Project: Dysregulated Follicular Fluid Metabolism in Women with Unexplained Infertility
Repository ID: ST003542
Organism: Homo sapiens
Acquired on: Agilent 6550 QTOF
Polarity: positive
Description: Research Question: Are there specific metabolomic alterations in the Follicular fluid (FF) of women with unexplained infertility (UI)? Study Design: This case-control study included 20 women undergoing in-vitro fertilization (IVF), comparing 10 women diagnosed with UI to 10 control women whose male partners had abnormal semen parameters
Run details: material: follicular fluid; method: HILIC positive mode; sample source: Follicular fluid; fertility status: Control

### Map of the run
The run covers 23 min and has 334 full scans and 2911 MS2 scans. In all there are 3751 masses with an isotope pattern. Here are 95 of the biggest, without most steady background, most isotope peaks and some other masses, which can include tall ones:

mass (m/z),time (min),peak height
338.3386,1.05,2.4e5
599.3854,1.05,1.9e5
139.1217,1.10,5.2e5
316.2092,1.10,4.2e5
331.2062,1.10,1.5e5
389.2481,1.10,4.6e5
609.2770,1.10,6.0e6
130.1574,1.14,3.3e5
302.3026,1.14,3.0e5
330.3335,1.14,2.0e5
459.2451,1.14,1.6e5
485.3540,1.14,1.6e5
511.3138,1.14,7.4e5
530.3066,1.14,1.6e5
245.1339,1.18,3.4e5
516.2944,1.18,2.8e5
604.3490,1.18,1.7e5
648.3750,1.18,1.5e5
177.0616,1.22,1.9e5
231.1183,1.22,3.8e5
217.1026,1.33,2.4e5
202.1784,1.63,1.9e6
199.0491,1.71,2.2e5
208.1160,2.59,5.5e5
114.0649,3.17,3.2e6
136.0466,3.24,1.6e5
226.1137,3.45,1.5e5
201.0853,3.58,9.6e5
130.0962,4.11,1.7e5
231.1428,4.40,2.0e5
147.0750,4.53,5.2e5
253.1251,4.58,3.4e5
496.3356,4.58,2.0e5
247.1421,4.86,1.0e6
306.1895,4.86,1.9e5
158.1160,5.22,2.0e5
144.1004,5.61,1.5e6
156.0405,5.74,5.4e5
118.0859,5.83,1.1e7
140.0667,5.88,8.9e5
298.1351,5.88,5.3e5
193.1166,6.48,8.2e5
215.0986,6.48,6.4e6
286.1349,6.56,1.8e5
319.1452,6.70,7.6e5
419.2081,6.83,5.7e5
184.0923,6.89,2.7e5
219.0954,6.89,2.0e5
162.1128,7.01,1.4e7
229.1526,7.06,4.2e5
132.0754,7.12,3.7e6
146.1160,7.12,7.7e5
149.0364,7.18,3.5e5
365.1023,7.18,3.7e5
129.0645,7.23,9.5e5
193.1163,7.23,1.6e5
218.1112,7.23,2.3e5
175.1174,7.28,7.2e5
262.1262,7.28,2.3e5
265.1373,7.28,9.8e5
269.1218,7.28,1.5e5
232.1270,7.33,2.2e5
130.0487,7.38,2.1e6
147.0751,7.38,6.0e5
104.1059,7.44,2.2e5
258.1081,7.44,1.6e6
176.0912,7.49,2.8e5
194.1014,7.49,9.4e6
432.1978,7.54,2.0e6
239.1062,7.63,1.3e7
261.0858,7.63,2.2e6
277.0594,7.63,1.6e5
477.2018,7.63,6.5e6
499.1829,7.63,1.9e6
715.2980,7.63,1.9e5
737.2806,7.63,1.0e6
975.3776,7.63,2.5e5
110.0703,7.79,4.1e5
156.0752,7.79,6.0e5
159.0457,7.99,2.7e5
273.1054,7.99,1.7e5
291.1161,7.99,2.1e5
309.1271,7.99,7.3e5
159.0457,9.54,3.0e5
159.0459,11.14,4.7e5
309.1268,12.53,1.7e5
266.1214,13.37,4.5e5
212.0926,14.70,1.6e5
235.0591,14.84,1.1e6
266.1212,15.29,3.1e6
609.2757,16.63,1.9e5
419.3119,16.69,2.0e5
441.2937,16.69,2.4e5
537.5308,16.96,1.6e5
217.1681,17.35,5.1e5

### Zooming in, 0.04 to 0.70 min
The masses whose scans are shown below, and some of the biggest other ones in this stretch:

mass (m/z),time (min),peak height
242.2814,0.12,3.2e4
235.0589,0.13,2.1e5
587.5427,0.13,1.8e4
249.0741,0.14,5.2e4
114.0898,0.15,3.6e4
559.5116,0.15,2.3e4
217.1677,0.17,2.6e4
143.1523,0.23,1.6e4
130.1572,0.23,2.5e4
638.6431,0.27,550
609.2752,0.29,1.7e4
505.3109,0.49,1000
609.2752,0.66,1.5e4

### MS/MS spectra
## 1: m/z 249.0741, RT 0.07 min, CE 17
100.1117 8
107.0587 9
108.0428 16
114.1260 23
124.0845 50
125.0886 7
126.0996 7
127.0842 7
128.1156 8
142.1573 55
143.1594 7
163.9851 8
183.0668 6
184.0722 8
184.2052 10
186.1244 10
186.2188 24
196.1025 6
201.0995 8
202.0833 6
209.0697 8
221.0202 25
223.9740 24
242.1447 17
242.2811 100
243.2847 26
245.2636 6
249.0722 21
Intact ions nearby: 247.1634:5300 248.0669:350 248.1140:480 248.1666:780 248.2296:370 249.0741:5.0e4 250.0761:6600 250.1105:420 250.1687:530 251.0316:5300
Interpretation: By mass alone: 107.0587 C6H7N2+, 100.1117 C6H14N+.

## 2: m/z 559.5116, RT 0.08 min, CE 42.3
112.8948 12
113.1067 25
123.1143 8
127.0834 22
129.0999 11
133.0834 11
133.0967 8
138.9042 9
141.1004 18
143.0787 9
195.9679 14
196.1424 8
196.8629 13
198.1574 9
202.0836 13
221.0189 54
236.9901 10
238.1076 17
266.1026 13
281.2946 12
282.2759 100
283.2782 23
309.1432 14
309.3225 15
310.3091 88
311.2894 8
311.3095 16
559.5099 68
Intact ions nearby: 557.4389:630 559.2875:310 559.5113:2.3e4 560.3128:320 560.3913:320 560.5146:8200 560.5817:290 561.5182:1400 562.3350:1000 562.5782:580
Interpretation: Likely formula C34H68N2O2 ([M+Na]+, ion C34H68N2NaO2+). This ion alone may not settle the call.
Peaks: 113.1067 C6H13N2+ | 127.0834 C4H12N2NaO+ | 141.1004 C7H13N2O+ | 143.0787 C4H12N2NaO2+ | 282.2759 C18H36NO+ | 309.3225 C20H41N2+ | 310.3091 C20H40NO+ | 559.5099 C34H68N2NaO2+ precursor

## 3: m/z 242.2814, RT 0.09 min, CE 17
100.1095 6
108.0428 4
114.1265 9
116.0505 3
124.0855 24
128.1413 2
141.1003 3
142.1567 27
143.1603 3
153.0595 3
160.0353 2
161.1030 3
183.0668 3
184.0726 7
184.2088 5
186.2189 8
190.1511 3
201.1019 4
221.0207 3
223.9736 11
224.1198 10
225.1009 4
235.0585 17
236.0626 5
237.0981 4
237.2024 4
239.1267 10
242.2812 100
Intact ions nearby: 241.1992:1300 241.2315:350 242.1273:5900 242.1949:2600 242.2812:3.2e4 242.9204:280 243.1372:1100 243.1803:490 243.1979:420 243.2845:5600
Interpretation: Neutral losses: C4H8 to 186.2189. By mass alone: 114.1265 C7H16N+.

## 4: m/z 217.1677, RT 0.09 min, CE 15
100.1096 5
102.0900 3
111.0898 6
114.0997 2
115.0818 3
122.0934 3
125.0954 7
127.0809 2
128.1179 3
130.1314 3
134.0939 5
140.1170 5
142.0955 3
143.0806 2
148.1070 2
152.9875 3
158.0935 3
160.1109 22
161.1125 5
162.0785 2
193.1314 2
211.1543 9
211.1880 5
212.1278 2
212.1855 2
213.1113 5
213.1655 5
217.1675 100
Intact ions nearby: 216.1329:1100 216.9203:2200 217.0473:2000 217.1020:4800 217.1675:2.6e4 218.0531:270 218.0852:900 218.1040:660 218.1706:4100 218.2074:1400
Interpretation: Neutral losses: C3H9N to 158.0935. By mass alone: 160.1109 C11H14N+, 111.0898 C6H11N2+.

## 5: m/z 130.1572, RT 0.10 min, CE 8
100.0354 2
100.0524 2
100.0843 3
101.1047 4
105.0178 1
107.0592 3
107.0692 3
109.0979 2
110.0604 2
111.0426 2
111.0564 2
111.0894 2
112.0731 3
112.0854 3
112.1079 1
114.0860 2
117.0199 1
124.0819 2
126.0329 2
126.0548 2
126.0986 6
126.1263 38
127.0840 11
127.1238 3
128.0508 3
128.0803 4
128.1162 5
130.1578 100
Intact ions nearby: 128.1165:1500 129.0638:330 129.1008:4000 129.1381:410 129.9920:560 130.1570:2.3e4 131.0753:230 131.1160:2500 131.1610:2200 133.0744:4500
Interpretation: Unassigned.

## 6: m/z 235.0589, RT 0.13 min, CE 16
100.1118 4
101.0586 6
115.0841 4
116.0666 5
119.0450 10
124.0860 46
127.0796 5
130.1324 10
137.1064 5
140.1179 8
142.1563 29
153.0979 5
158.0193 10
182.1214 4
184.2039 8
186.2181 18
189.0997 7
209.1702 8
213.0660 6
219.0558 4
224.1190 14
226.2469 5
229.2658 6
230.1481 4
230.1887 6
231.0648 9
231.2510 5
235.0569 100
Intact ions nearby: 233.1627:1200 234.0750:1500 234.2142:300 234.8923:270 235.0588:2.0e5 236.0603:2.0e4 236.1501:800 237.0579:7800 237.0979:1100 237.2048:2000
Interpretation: No annotation.

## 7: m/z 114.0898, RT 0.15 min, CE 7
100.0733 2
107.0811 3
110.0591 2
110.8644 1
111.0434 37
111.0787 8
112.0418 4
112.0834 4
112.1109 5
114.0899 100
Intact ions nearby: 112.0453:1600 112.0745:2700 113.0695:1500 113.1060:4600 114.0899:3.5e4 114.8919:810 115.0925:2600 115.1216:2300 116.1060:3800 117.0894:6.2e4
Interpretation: Tentative composition C6H12NO+. Possibly formed in the source.

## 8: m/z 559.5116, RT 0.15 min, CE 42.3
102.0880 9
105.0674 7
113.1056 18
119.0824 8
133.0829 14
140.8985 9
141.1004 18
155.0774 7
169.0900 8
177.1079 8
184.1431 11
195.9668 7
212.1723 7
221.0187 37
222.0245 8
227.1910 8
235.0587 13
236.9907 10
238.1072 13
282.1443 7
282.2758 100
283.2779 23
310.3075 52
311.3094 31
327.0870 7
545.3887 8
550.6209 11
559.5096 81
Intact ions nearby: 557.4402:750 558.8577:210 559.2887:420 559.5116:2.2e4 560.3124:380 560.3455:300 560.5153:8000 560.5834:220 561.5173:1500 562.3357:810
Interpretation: Likely formula C34H68N2O2 ([M+Na]+, ion C34H68N2NaO2+). This ion alone may not settle the call.
Peaks: 113.1056 C6H13N2+ | 141.1004 C7H13N2O+ | 155.0774 C5H12N2NaO2+ | 282.2758 C18H36NO+ | 310.3075 C20H40NO+ | 559.5096 C34H68N2NaO2+ precursor

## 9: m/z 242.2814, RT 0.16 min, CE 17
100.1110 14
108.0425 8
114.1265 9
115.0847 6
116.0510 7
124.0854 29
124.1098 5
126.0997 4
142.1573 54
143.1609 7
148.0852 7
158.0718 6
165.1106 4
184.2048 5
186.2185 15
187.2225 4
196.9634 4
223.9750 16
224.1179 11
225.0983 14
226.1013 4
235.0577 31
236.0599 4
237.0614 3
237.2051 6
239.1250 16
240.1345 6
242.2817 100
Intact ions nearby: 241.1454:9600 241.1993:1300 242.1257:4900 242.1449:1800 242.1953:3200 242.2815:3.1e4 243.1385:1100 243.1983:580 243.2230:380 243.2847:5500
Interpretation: Tentative composition C16H36N+.

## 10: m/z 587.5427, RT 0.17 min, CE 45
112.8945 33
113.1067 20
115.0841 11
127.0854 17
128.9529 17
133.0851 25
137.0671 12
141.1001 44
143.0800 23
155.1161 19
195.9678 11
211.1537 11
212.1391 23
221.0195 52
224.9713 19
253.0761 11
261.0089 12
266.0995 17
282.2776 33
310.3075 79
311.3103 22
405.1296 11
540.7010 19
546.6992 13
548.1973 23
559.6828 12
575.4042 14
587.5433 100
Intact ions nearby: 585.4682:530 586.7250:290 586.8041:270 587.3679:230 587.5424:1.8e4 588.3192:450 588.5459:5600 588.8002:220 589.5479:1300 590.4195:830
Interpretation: Composition C36H72N2NaO2+; not identified further. This ion alone may not settle the call.

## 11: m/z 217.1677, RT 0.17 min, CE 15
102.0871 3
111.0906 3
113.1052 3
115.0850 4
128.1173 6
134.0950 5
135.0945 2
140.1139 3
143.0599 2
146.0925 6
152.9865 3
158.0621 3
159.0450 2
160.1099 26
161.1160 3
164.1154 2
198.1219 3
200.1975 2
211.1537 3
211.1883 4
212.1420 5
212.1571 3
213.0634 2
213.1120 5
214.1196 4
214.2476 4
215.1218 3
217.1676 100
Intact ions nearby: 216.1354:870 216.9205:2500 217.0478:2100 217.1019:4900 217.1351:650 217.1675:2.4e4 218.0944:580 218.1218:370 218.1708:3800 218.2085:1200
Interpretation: Tentative formulas, best first: C14H21N2+, score 0.10. By mass alone: 160.1099 C11H14N+, 134.0950 C9H12N+, 111.0906 C6H11N2+.

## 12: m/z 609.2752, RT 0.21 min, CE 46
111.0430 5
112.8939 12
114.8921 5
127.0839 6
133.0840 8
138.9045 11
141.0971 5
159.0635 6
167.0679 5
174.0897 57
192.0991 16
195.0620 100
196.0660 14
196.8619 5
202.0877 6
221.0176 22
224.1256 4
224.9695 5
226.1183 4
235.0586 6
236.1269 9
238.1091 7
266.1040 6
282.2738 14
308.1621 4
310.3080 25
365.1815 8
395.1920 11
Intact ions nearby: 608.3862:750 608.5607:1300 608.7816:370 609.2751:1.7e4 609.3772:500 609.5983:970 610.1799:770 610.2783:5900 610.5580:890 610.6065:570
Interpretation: Composition C33H41N2O9+; not identified further.

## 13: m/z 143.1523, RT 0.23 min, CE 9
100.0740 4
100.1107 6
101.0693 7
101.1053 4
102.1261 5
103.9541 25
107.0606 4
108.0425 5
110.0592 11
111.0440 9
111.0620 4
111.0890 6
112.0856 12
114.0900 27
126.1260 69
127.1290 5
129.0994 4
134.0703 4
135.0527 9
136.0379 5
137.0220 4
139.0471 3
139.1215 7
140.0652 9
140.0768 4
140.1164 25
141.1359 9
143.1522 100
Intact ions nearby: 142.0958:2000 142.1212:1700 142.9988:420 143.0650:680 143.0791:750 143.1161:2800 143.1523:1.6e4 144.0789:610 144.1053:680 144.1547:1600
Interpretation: Neutral losses: NH3 to 126.1260. By mass alone: 126.1260 C8H16N+, 102.1261 C6H16N+, 100.1107 C6H14N+.

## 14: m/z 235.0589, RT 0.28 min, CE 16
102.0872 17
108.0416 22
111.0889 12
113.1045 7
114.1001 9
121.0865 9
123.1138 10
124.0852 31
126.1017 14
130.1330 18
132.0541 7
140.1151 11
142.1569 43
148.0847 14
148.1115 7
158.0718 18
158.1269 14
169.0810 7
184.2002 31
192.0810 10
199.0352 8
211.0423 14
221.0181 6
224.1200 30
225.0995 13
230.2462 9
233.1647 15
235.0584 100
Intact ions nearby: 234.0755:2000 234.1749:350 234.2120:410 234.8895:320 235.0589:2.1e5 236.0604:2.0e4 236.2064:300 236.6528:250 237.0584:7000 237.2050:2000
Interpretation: By mass alone: 132.0541 C7H6N3+, 124.0852 C6H10N3+.

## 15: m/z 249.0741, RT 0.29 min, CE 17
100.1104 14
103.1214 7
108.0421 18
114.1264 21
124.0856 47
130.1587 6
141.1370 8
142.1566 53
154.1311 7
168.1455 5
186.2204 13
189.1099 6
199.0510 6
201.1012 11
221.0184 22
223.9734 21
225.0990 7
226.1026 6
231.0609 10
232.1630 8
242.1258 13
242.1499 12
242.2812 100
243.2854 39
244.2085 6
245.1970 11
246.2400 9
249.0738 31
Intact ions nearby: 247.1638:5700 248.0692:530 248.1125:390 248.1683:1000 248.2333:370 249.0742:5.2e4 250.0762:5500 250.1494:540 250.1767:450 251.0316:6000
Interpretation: By mass alone: 124.0856 C6H10N3+, 100.1104 C6H14N+.

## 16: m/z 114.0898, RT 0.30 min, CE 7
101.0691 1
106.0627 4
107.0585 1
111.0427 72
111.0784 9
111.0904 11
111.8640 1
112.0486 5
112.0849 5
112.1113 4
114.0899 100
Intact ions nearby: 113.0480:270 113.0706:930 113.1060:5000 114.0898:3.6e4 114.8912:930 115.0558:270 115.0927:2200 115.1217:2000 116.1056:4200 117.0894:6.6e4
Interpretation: Tentative composition C6H12NO+. Possibly formed in the source.

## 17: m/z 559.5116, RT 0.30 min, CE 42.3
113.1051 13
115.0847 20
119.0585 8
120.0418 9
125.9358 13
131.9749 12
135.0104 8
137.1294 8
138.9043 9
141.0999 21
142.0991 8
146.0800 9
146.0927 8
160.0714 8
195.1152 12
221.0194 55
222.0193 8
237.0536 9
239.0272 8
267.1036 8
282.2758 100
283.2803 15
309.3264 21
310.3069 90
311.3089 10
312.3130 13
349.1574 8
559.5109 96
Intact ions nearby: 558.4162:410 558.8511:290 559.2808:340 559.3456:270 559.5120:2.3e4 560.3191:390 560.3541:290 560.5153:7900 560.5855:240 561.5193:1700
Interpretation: Likely formula C34H68N2O2 ([M+Na]+, ion C34H68N2NaO2+). This ion alone may not settle the call.
Peaks: 115.0847 C5H11N2O+ | 120.0418 C5H7NNaO+ | 146.0927 C8H13NNa+ | 282.2758 C18H36NO+ | 310.3069 C20H40NO+ | 559.5109 C34H68N2NaO2+ precursor

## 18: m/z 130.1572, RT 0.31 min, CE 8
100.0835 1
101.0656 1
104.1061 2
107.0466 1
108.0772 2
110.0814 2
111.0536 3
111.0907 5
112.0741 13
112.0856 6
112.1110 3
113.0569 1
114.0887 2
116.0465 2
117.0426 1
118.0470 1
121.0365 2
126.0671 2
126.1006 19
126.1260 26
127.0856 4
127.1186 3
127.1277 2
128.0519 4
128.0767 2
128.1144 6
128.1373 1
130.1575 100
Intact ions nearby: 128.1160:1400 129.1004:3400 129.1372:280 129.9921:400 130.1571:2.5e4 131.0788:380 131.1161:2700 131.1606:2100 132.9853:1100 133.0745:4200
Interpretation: Unassigned.

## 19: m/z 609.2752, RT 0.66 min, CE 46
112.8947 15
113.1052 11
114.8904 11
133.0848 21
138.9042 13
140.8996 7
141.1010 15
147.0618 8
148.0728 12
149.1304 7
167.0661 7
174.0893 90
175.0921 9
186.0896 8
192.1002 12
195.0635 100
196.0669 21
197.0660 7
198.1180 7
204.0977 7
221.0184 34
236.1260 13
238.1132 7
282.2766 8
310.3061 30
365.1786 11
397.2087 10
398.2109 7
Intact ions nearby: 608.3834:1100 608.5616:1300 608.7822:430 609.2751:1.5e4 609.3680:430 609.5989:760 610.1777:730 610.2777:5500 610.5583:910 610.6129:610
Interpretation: Likely Reserpine, COC(=O)C1C2CC3c4[nH]c5cc(OC)ccc5c4CCN3CC2CC(OC(=O)c2cc(OC)c(OC)c(OC)c2)C1OC (C33H40N2O9, [M+H]+).
Chance of each structure for C33H40N2O9 [M+H]+: Reserpine, COC(=O)C1C2CC3c4[nH]c5cc(OC)ccc5c4CCN3CC2CC(OC(=O)c2cc(OC)c(OC)c(OC)c2)C1OC, p=71% | Methoserpidine, COC(=O)C1C2CC3c4[nH]c5ccc(OC)cc5c4CCN3CC2CC(OC(=O)c2cc(OC)c(OC)c(OC)c2)C1OC, p=23% | other, p=6%
Peaks: 141.1010 C7H13N2O+ | 149.1304 C11H17+ | 174.0893 C11H12NO+ | 186.0896 C12H12NO+ | 192.1002 C11H14NO2+ | 195.0635 C10H11O4+ (*C(=O)c1cc(OC)c(OC)c(OC)c1) | 221.0184 C9H5N2O5+ | 236.1260 C13H18NO3+ | 365.1786 C16H29O9+ | 397.2087 C23H29N2O4+

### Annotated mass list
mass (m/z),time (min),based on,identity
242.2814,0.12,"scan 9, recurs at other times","tentatively C16H36N+ (perhaps background, or a peak's tail)"
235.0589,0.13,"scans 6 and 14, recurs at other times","no label (perhaps background, or a peak's tail)"
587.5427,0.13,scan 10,probably C36H72N2NaO2+
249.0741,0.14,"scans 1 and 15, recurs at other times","no label (perhaps background, or a peak's tail)"
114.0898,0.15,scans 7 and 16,tentatively C6H12NO+
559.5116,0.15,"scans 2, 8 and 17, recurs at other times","probably C34H68N2O2 [M+Na]+ (perhaps background, or a peak's tail)"
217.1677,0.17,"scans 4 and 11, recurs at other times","no label (perhaps background, or a peak's tail)"
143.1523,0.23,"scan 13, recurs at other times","no label (perhaps background, or a peak's tail)"
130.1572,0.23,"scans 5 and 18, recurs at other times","no label (perhaps background, or a peak's tail)"
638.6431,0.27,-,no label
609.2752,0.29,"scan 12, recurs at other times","probably C33H41N2O9+ (perhaps background, or a peak's tail)"
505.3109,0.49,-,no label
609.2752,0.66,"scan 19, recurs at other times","likely Reserpine, C33H40N2O9 [M+H]+, often an added standard (perhaps background, or a peak's tail)"